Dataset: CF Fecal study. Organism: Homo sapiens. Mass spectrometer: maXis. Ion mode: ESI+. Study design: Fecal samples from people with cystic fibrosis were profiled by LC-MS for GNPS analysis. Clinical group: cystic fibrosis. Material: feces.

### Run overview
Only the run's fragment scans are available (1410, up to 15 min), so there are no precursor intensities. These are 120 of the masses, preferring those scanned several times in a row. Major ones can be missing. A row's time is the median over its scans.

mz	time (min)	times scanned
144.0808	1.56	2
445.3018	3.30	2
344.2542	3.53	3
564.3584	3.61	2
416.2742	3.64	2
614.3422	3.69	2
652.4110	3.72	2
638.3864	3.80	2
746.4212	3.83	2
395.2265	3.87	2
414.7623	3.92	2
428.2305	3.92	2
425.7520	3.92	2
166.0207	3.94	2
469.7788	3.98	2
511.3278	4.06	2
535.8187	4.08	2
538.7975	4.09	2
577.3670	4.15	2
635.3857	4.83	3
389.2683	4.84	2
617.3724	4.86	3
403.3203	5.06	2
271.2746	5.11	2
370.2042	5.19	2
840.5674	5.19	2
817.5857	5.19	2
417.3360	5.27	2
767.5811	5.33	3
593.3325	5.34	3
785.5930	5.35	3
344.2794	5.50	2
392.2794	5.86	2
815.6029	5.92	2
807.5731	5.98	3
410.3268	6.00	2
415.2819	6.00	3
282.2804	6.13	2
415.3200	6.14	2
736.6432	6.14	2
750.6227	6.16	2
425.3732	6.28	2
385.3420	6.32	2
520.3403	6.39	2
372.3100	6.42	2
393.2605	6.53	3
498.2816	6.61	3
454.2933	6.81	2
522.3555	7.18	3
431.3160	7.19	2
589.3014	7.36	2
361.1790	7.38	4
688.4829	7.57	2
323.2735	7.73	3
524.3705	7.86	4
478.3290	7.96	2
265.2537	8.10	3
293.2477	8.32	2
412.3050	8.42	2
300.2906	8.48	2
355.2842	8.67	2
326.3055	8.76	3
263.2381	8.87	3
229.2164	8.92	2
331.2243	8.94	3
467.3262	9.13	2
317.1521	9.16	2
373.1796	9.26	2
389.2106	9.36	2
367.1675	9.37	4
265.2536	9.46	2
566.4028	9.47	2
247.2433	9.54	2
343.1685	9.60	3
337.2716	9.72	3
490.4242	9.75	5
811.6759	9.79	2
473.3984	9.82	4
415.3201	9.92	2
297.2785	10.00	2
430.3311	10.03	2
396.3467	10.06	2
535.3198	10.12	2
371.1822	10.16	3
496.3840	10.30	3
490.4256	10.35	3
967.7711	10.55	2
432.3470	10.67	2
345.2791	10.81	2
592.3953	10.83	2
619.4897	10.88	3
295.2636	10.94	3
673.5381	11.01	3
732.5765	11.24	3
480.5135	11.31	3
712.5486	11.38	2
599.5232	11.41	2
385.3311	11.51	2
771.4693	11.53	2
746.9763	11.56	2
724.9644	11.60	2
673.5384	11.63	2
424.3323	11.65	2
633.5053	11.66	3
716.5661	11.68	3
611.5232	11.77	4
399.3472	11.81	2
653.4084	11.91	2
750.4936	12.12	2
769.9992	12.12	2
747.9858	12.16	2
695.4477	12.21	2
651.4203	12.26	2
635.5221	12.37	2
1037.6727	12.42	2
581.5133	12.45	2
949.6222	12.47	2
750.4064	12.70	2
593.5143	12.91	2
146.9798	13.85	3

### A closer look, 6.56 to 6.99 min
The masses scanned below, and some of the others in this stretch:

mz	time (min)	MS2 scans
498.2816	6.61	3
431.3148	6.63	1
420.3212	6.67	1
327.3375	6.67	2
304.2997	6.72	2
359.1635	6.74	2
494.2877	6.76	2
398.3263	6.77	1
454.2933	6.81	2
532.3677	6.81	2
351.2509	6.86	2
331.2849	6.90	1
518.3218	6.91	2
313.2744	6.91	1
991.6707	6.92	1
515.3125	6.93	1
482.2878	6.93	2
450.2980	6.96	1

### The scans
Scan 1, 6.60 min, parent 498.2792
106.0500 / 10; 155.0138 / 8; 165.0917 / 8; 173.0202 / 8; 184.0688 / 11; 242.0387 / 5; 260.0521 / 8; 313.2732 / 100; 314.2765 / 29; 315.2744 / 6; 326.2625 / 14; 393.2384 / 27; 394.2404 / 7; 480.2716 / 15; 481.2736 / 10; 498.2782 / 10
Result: Likely the lipid LPS 16:0 (C22H44NO9P, [M+H]+).
Annotated peaks: 106.0500: C3H8NO3+; 165.0917: C10H13O2+; 173.0202: C3H10O6P+; 260.0521: C6H15NO8P+; 313.2732: C19H37O3+; 393.2384: C19H38O6P+; 480.2716: C22H43NO8P+ loss of H2O; 498.2782: C22H45NO9P+ precursor

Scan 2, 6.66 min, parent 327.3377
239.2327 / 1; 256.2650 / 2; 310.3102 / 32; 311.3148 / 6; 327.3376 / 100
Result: Composition C20H43N2O+; not identified further. This scan alone may not settle the call.
Possible structures for C20H42N2O [M+H]+ (probability): 0.10 N-(2-aminoethyl)octadecanamide, CCCCCCCCCCCCCCCCCC(=O)NCCN; 0.10 palmitoylputrescine, CCCCCCCCCCCCCCCC(=O)NCCCCN; 0.80 none of these
Annotated peaks: 310.3102: C20H40NO+ loss of NH3; 327.3376: C20H43N2O+ precursor

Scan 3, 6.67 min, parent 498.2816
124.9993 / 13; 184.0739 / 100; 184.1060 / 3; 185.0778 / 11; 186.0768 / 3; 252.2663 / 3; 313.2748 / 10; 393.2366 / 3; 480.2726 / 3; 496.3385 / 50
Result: Tentatively the lipid LPS 16:0 (C22H44NO9P, [M+H]+).
Annotated peaks: 124.9993: C2H6O4P+; 184.0739: C5H15NO4P+; 313.2748: C19H37O3+

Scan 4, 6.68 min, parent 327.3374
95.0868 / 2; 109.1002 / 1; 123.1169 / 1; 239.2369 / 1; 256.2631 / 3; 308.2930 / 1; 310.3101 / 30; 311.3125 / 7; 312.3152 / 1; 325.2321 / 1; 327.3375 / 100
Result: Likely formula C20H42N2O ([M+H]+, ion C20H43N2O+). Class: Fatty Acyls.
Annotated peaks: 123.1169: C9H15+; 239.2369: C16H31O+ loss of C4H12N2; 256.2631: C16H34NO+ loss of C4H9N; 310.3101: C20H40NO+ loss of NH3; 327.3375: C20H43N2O+ precursor

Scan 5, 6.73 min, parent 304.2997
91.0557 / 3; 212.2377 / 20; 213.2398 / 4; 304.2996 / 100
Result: [M]+ of C21H38N: Benzododecinium, CCCCCCCCCCCC[N+](C)(C)Cc1ccccc1, or an isomer much like it. Class: Benzene and substituted derivatives.
Annotated peaks: 212.2377: C14H30N+ loss of C7H8; 304.2996: C21H38N+ precursor

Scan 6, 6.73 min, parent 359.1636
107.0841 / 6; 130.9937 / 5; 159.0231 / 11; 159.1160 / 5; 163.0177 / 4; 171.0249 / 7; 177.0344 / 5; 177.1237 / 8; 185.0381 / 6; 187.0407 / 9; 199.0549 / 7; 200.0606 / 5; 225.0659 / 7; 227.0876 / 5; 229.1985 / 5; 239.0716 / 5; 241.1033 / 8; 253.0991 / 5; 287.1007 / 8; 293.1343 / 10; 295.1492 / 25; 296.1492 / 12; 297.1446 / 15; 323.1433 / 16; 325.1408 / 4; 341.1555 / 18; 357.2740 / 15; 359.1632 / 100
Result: Best ion formula, uncertain: C16H27N2O5S+. This scan alone may not settle the call.

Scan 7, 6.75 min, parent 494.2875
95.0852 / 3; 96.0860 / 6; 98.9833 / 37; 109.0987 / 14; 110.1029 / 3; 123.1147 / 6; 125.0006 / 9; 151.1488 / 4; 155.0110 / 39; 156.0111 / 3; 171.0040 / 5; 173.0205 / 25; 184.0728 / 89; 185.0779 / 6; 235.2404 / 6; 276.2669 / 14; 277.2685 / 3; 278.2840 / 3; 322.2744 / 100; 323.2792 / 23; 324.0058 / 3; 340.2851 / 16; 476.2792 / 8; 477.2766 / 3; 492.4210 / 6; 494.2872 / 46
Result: Likely formula C23H44NO8P ([M+H]+, ion C23H45NO8P+). Class: Glycerophospholipids.
Annotated peaks: 98.9833: H4O4P+; 125.0006: C2H6O4P+; 155.0110: C3H8O5P+; 173.0205: C3H10O6P+; 184.0728: C5H15NO4P+; 235.2404: C17H31+; 276.2669: C19H34N+; 322.2744: C20H36NO2+; 340.2851: C20H38NO3+; 476.2792: C23H43NO7P+ loss of H2O; 494.2872: C23H45NO8P+ precursor

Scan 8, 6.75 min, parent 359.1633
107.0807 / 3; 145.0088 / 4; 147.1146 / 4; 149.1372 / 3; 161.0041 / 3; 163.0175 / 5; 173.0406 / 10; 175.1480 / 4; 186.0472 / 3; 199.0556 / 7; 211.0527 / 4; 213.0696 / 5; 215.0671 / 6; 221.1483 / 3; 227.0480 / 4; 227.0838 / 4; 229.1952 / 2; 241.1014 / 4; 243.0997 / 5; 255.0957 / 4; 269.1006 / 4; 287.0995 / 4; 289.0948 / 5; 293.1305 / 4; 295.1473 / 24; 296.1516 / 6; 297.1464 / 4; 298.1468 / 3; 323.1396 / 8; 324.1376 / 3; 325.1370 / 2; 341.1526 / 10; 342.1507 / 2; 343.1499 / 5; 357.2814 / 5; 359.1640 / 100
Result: Best ion formula, uncertain: C16H27N2O5S+.
Annotated peaks: 107.0807: C3H11N2O2+; 175.1480: C13H19+; 211.0527: C9H11N2O2S+; 213.0696: C9H13N2O2S+; 215.0671: C8H11N2O5+; 221.1483: C9H21N2O4+; 227.0480: C9H11N2O3S+; 227.0838: C10H15N2O2S+; 241.1014: C11H17N2O2S+; 243.0997: C7H19N2O5S+; 255.0957: C15H15N2S+; 293.1305: C15H21N2O2S+; 295.1473: C15H23N2O2S+ loss of CH2O2 + H2O; 298.1468: C15H24NO3S+ loss of CH3NO2; 341.1526: C16H25N2O4S+ loss of H2O; 359.1640: C16H27N2O5S+ precursor

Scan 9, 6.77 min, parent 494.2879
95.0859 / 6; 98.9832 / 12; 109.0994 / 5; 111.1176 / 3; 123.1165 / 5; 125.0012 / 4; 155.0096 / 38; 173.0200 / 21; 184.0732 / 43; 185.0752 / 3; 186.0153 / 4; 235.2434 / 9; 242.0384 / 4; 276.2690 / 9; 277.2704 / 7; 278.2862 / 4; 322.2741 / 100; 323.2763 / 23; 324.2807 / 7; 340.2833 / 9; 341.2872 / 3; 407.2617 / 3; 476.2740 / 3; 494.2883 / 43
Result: Likely formula C23H44NO8P ([M+H]+, ion C23H45NO8P+). Class: Glycerophospholipids.
Annotated peaks: 95.0859: C7H11+; 98.9832: H4O4P+; 123.1165: C9H15+; 155.0096: C3H8O5P+; 173.0200: C3H10O6P+; 184.0732: C5H15NO4P+; 276.2690: C19H34N+; 322.2741: C20H36NO2+; 340.2833: C20H38NO3+; 494.2883: C23H45NO8P+ precursor

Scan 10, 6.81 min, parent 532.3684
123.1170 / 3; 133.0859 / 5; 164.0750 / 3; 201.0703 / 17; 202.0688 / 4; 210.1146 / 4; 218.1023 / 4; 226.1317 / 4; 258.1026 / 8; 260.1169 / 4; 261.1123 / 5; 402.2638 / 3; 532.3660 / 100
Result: Fragments with one fitting formula: 133.0859 C6H13O3+, 123.1170 C9H15+. No confident formula. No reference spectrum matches.

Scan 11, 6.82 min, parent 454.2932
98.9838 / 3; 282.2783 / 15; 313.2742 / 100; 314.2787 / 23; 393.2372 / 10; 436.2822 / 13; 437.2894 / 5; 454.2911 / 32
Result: LPE 16:0, C21H44NO7P, [M+H]+; lysophosphatidylethanolamine by its class-specific fragments. Branching and the place of the chain on the backbone are not determined.
Annotated peaks: 282.2783: C18H36NO+; 313.2742: C19H37O3+; 436.2822: C21H43NO6P+ loss of H2O; 454.2911: C21H45NO7P+ precursor

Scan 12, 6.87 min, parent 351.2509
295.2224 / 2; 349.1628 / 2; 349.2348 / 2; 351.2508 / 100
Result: Best ion formula, uncertain: C16H35N2O6+. This scan alone may not settle the call.

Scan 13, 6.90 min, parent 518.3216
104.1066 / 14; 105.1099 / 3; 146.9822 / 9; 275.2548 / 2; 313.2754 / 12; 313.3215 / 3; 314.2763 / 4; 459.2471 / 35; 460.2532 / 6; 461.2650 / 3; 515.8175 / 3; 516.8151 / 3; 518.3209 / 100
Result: Lipid LPC 16:0 (C24H50NO7P, [M+Na]+); chains and positions are not fixed.
Annotated peaks: 104.1066: C5H14NO+; 146.9822: C2H5NaO4P+; 459.2471: C21H41NaO7P+ loss of C3H9N; 461.2650: C21H43NaO7P+ loss of C3H7N; 518.3209: C24H50NNaO7P+ precursor

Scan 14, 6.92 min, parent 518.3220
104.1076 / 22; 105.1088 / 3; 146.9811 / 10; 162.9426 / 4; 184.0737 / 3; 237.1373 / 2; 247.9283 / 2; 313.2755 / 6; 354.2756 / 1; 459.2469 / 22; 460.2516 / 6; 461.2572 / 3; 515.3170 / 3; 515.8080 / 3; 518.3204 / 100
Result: Tentative: LPC 16:0 (C24H50NO7P, [M+Na]+). Compound class: lysophosphatidylcholine.
Annotated peaks: 104.1076: C5H14NO+; 146.9811: C2H5NaO4P+; 459.2469: C21H41NaO7P+ loss of C3H9N; 518.3204: C24H50NNaO7P+ precursor

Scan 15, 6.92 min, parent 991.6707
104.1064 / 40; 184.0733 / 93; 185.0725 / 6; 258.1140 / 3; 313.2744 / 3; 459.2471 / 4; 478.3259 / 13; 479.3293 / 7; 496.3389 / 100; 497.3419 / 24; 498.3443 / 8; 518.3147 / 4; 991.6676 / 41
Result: Appears at about the same time as scan 13, and together they fit one molecule, C24H50NO7P, as [M+Na]+ there and [2M+H]+ here. The ion is then C48H101N2O14P2+.
Annotated peaks: 104.1064: C5H14NO+; 184.0733: C5H15NO4P+; 991.6676: C48H101N2O14P2+ precursor

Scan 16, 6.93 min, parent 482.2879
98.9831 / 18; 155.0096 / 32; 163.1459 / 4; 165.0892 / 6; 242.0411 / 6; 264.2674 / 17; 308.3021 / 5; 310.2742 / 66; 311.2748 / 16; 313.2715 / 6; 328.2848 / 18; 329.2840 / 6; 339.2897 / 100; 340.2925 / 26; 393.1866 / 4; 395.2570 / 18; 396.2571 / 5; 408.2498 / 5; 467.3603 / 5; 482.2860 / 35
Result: Tentatively the lipid LPS O-16:1 (C22H44NO8P, [M+H]+).
Annotated peaks: 155.0096: C3H8O5P+; 242.0411: C6H13NO7P+; 264.2674: C18H34N+; 310.2742: C19H36NO2+; 328.2848: C19H38NO3+; 339.2897: C21H39O3+; 395.2570: C19H40O6P+ loss of C3H5NO2; 408.2498: C19H39NO6P+ loss of C3H6O2; 482.2860: C22H45NO8P+ precursor

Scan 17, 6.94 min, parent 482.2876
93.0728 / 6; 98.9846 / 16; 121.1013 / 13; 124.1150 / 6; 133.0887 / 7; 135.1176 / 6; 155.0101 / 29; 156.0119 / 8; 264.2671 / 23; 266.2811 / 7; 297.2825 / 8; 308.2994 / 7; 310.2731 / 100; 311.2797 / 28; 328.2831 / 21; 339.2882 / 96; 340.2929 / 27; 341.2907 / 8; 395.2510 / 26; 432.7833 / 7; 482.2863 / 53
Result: Tentatively the lipid LPS O-16:1 (C22H44NO8P, [M+H]+).
Annotated peaks: 98.9846: H4O4P+; 121.1013: C9H13+; 135.1176: C10H15+; 155.0101: C3H8O5P+; 264.2671: C18H34N+; 310.2731: C19H36NO2+; 328.2831: C19H38NO3+; 339.2882: C21H39O3+; 482.2863: C22H45NO8P+ precursor

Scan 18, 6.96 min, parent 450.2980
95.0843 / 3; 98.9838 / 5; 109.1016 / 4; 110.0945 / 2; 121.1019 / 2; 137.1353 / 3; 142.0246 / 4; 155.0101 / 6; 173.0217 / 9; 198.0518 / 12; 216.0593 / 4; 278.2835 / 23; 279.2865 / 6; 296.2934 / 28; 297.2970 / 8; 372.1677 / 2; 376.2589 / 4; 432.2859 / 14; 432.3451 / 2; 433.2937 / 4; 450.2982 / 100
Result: Likely the lipid LPE O-17:2 (C22H44NO6P, [M+H]+).
Annotated peaks: 98.9838: H4O4P+; 109.1016: C8H13+; 121.1019: C9H13+; 155.0101: C3H8O5P+; 173.0217: C3H10O6P+; 198.0518: C5H13NO5P+; 278.2835: C19H36N+; 296.2934: C19H38NO+; 376.2589: C19H39NO4P+ loss of C3H6O2; 432.2859: C22H43NO5P+ loss of H2O; 450.2982: C22H45NO6P+ precursor

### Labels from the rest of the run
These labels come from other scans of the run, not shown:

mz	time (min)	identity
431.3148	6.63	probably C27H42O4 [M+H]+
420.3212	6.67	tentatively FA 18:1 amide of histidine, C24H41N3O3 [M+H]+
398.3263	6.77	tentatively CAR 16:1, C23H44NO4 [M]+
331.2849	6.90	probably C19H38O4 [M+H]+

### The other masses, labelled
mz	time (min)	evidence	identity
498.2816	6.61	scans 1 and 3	likely LPS 16:0, C22H44NO9P [M+H]+
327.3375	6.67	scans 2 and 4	probably C20H42N2O [M+H]+
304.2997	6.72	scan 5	Benzododecinium or an isomer, C21H38N [M]+, usually a lab contaminant
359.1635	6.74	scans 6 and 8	tentatively C16H27N2O5S+
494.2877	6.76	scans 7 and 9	probably C23H44NO8P [M+H]+
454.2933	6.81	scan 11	LPE 16:0, C21H44NO7P [M+H]+
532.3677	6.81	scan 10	unassigned
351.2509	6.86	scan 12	tentatively C16H35N2O6+
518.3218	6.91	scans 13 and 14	LPC 16:0, C24H50NO7P [M+Na]+
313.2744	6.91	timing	probably [M+H-H2O]+ of the molecule that gives 331.2849 (C19H38O4)
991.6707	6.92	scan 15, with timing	probably [2M+H]+ of the molecule that gives 518.3218 (LPC 16:0)
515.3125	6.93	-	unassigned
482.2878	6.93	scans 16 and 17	tentatively LPS O-16:1, C22H44NO8P [M+H]+
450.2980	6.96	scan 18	likely LPE O-17:2, C22H44NO6P [M+H]+

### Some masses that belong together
- At 6.90 min, 2 masses probably come from one molecule, C19H38O4: 331.2849 [M+H]+ and 313.2744 [M+H-H2O]+.
- At 6.91 min, 2 masses probably come from one molecule, LPC 16:0 (C24H50NO7P): 518.3218 [M+Na]+ and 991.6707 [2M+H]+.